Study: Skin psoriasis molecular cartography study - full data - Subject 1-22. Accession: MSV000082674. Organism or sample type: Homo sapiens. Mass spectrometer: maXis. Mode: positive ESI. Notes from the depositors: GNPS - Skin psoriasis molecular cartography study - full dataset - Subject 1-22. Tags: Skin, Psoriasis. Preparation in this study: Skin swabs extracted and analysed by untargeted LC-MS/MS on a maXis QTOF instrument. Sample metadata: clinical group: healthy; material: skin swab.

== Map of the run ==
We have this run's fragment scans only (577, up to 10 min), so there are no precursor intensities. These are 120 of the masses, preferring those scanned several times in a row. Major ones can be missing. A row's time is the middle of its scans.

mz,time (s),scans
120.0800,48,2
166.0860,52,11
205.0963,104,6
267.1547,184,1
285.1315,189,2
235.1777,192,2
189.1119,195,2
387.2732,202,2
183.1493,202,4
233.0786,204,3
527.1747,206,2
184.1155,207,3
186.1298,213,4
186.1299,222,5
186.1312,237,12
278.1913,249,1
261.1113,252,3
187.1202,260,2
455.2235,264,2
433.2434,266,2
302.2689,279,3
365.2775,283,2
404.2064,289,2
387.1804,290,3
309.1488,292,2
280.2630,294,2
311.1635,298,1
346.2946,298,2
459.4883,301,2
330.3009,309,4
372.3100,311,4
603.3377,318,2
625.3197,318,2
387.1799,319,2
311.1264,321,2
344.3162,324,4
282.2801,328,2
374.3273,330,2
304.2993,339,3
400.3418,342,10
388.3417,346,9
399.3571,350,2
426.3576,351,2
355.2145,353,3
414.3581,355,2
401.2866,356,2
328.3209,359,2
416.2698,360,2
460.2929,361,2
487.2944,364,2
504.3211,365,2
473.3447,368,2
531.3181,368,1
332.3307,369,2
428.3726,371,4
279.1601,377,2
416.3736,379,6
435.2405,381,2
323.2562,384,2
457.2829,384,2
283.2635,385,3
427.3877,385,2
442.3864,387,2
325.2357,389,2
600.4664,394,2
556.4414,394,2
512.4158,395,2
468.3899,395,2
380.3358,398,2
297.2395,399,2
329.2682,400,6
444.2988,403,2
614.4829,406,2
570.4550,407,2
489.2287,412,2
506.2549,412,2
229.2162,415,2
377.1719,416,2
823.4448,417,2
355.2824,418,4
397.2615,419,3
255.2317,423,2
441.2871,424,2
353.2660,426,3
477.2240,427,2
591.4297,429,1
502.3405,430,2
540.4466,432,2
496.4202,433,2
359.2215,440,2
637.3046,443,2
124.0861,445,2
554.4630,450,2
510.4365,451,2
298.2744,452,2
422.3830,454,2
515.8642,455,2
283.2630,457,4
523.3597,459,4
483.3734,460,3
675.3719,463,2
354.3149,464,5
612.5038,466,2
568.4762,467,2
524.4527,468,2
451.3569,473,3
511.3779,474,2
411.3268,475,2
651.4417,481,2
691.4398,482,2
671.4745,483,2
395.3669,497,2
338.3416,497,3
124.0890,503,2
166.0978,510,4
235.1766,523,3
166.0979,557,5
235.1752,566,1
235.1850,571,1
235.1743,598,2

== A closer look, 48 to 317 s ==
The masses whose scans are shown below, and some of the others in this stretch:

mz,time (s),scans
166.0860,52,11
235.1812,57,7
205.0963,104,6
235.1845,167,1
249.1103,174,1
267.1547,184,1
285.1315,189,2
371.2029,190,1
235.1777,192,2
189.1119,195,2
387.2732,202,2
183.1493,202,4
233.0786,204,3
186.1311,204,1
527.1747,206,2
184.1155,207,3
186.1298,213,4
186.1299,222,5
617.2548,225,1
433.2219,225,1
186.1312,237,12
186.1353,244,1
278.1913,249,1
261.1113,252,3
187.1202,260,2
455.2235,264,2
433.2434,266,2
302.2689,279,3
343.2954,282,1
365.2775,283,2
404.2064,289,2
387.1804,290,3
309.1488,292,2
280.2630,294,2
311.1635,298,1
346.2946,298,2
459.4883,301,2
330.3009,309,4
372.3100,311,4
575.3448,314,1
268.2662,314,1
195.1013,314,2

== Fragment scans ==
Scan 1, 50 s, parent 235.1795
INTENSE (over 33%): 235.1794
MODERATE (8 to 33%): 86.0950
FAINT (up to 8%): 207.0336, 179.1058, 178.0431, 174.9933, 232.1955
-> Composition C14H23N2O+; not identified further. This scan alone may not settle the call.

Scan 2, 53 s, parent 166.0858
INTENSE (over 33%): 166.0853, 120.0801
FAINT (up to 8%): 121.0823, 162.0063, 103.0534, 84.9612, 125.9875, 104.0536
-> Ion C9H12NO2+, likely [M+H]+ of C9H11NO2; structure open. This scan alone may not settle the call.
Possible structures (probability):
  Cinnamic acid, O=C(O)C=Cc1ccccc1 as [M+NH4]+ (0.19)
  Phenylalanine, NC(Cc1ccccc1)C(=O)O as [M+H]+ (0.03)
  something else (0.78)
Peaks:
  166.0853 = C9H12NO2+ precursor
  120.0801 = C8H10N+ (loss of CH2O2)
  103.0534 = C8H7+ (loss of CH5NO2)

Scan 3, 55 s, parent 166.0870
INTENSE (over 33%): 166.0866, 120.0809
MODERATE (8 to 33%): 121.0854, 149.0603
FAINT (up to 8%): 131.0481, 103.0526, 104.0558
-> Phenylalanine, NC(Cc1ccccc1)C(=O)O; C9H11NO2, [M+H]+. No standard was run. Class: Carboxylic acids and derivatives.
Possible structures for C9H11NO2 [M+H]+ (probability):
  Phenylalanine, NC(Cc1ccccc1)C(=O)O (0.92)
  something else (0.08)
Peaks:
  166.0866 = C9H12NO2+ precursor
  149.0603 = C9H9O2+ (loss of NH3)
  131.0481 = C9H7O+ (loss of H2O + NH3)
  120.0809 = C8H10N+ phenylalanine immonium

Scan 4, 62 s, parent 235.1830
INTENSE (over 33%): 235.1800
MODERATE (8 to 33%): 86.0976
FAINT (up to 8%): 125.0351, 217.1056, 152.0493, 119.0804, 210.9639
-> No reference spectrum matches. No formula scored well. By mass alone: 86.0976 C5H12N+.

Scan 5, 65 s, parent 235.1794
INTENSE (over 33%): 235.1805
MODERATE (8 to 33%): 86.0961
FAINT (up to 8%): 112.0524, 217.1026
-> Ion C14H23N2O+, likely [M+H]+ of C14H22N2O; structure open.
Peaks:
  235.1805 = C14H23N2O+ precursor
  86.0961 = C5H12N+ (loss of C9H11NO)

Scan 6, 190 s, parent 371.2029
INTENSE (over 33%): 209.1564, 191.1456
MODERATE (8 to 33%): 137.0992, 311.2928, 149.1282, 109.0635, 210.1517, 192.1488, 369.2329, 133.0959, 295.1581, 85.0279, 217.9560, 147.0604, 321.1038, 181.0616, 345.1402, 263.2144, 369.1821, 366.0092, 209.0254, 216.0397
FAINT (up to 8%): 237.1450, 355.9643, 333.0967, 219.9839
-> Composition C19H31O7+; not identified further. This scan alone may not settle the call. Some main peaks are unassigned, so the spectrum may be mixed.

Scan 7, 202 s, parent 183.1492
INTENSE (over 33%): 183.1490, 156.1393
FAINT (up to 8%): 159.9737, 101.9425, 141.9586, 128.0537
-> Ion C10H19N2O+, likely [M+H]+ of C10H18N2O; structure open.
Possible structures for C10H18N2O [M+H]+ (probability):
  2-methyl-2-(oxolan-2-ylmethylamino)butanenitrile, CCC(C)(C#N)NCC1CCCO1 (0.04)
  2-(oxolan-2-ylmethylamino)pentanenitrile, CCCC(C#N)NCC1CCCO1 (0.03)
  CN(CC1CCCO1)C(C)(C)C#N (0.03)
  something else (0.90)
Peaks:
  183.1490 = C10H19N2O+ precursor
  156.1393 = C9H18NO+ (loss of HCN)

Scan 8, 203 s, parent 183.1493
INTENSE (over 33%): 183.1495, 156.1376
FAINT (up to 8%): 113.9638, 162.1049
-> Ion C10H19N2O+, likely [M+H]+ of C10H18N2O; structure open.
Peaks:
  183.1495 = C10H19N2O+ precursor
  156.1376 = C9H18NO+ (loss of HCN)

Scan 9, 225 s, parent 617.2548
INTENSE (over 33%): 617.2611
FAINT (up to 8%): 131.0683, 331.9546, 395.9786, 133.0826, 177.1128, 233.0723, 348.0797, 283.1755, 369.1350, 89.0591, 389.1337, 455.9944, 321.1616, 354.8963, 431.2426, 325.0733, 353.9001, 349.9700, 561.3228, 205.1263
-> Best ion formula, uncertain: C30H42NaO12+. This scan alone may not settle the call.

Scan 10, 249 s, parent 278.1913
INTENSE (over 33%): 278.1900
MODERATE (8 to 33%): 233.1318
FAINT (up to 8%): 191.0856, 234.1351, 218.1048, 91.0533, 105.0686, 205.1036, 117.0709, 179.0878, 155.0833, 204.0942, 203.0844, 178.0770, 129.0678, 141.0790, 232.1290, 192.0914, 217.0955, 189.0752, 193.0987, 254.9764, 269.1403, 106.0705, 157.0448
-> Composition C20H24N+; not identified further. This scan alone may not settle the call.
Peaks:
  278.1900 = C20H24N+ precursor
  233.1318 = C18H17+ (loss of C2H7N)
  204.0942 = C16H12+•
  191.0856 = C15H11+ (loss of C5H13N)
  178.0770 = C14H10+•
  117.0709 = C9H9+ (loss of C11H15N)
  105.0686 = C8H9+ (loss of C12H15N)
  91.0533 = C7H7+ (loss of C13H17N)

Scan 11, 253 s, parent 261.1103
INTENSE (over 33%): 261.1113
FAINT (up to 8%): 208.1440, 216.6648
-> Best ion formula, uncertain: C15H17O4+. This scan alone may not settle the call.

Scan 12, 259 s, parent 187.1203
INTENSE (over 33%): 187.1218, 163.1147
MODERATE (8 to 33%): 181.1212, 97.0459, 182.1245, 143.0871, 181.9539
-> Best ion formula, uncertain: C10H16N2Na+. This ion alone may not settle the call.

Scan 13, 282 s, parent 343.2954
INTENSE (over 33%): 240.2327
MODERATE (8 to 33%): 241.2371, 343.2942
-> Composition C19H39N2O3+; not identified further. Class: Carboxylic acids and derivatives.
Peaks:
  343.2942 = C19H39N2O3+ precursor
  240.2327 = C15H30NO+ (loss of C4H9NO2)

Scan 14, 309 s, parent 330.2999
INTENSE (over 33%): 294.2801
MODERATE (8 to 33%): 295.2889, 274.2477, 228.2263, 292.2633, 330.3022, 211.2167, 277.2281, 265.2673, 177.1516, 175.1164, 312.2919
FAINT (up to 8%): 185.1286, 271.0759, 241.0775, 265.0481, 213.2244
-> Composition C19H40NO3+; not identified further.
Possible structures for C19H39NO3 [M+H]+ (probability):
  Penaresidin A, CCC(C)C(O)CCCCCCCCCCC1NC(CO)C1O (0.10)
  3,4-dihydroxy-N-pentadecylbutanamide, CCCCCCCCCCCCCCCNC(=O)CC(O)CO (0.05)
  CCCCCCCCCCCCCCC(O)CC(=O)NCCO (in silico) (0.04)
  something else (0.81)
Peaks:
  330.3022 = C19H40NO3+ precursor
  294.2801 = C19H36NO+ (loss of 2 H2O)
  177.1516 = C12H19N+•

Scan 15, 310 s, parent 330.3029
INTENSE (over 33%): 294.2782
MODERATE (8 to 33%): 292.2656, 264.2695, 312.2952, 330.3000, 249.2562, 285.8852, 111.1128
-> Ion C19H40NO3+, likely [M+H]+ of C19H39NO3; structure open.
Peaks:
  330.3000 = C19H40NO3+ precursor
  294.2782 = C19H36NO+ (loss of 2 H2O)
  264.2695 = C18H34N+
  249.2562 = C18H33+

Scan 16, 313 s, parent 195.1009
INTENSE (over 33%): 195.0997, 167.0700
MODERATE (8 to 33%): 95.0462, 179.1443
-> Ion C11H15O3+, likely [M+H]+ of C11H14O3; structure open.
Possible structures for C11H14O3 [M+H]+ (probability):
  Ethyl 4-ethoxybenzoate, CCOC(=O)c1ccc(OCC)cc1 (0.37)
  ethyl 3-oxobicyclo[2.2.2]oct-4-ene-2-carboxylate, CCOC(=O)C1C(=O)C2=CCC1CC2 (0.21)
  something else (0.42)
Peaks:
  195.0997 = C11H15O3+ precursor
  167.0700 = C9H11O3+ (loss of C2H4)

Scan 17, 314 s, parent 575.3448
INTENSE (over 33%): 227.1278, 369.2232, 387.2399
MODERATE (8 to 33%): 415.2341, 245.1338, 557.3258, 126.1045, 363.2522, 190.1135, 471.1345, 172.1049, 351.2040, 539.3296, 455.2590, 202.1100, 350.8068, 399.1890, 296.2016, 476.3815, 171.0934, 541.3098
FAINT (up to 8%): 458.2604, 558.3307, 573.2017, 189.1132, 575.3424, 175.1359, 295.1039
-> Ion C29H51O11+, likely [M+H]+ of C29H50O11; structure open. This scan alone may not settle the call.
Peaks:
  575.3424 = C29H51O11+ precursor
  415.2341 = C21H35O8+ (loss of C8H16O3)
  387.2399 = C20H35O7+ (loss of C9H16O4)
  363.2522 = C22H35O4+
  295.1039 = C11H19O9+
  245.1338 = C19H17+
  227.1278 = C12H19O4+
  189.1132 = C9H17O4+

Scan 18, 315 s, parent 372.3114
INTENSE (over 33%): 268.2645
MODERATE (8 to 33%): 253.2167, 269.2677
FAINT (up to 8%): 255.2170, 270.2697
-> Best ion formula, uncertain: C21H42NO4+.
Peaks:
  268.2645 = C17H34NO+ (loss of C4H8O3)
  253.2167 = C16H29O2+ (loss of C5H13NO2)

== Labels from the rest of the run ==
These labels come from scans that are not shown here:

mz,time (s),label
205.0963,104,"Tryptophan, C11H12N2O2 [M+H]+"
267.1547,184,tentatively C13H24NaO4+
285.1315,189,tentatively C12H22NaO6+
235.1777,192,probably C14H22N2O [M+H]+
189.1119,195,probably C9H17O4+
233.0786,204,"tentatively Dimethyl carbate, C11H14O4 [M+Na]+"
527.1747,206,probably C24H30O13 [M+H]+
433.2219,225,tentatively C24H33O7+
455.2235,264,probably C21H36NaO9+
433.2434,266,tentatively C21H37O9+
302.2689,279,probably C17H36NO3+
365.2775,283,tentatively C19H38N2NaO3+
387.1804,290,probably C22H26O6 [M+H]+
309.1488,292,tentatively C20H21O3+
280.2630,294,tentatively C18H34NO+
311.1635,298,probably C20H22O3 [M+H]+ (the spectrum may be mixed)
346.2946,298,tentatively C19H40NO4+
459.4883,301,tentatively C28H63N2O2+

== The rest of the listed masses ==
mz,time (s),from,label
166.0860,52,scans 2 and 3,"Phenylalanine, C9H11NO2 [M+H]+"
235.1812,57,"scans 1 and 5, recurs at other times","probably C14H22N2O [M+H]+ (perhaps background, or a peak's tail)"
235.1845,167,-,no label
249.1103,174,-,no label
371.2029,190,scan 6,probably C19H31O7+ (the spectrum may be mixed)
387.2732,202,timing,probably [2M+Na]+ of the molecule that gives 183.1493 (C10H18N2O)
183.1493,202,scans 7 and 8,probably C10H18N2O [M+H]+
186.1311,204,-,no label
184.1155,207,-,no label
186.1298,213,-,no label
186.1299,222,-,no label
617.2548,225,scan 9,tentatively C30H42NaO12+
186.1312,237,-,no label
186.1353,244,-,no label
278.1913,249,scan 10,probably C20H24N+
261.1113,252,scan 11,tentatively C15H17O4+
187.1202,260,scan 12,tentatively C10H16N2Na+
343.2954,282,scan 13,C19H39N2O3+
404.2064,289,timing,probably [M+NH4]+ of the molecule that gives 387.1804 (C22H26O6)
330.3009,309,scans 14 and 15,probably C19H39NO3 [M+H]+
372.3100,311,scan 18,tentatively C21H42NO4+
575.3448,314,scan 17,probably C29H50O11 [M+H]+
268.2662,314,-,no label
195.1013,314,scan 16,probably C11H14O3 [M+H]+

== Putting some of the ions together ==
- At 202 s, 2 masses probably come from one molecule, C10H18N2O: 183.1493 [M+H]+ and 387.2732 [2M+Na]+.
- At 290 s, 2 masses probably come from one molecule, C22H26O6: 387.1804 [M+H]+ and 404.2064 [M+NH4]+.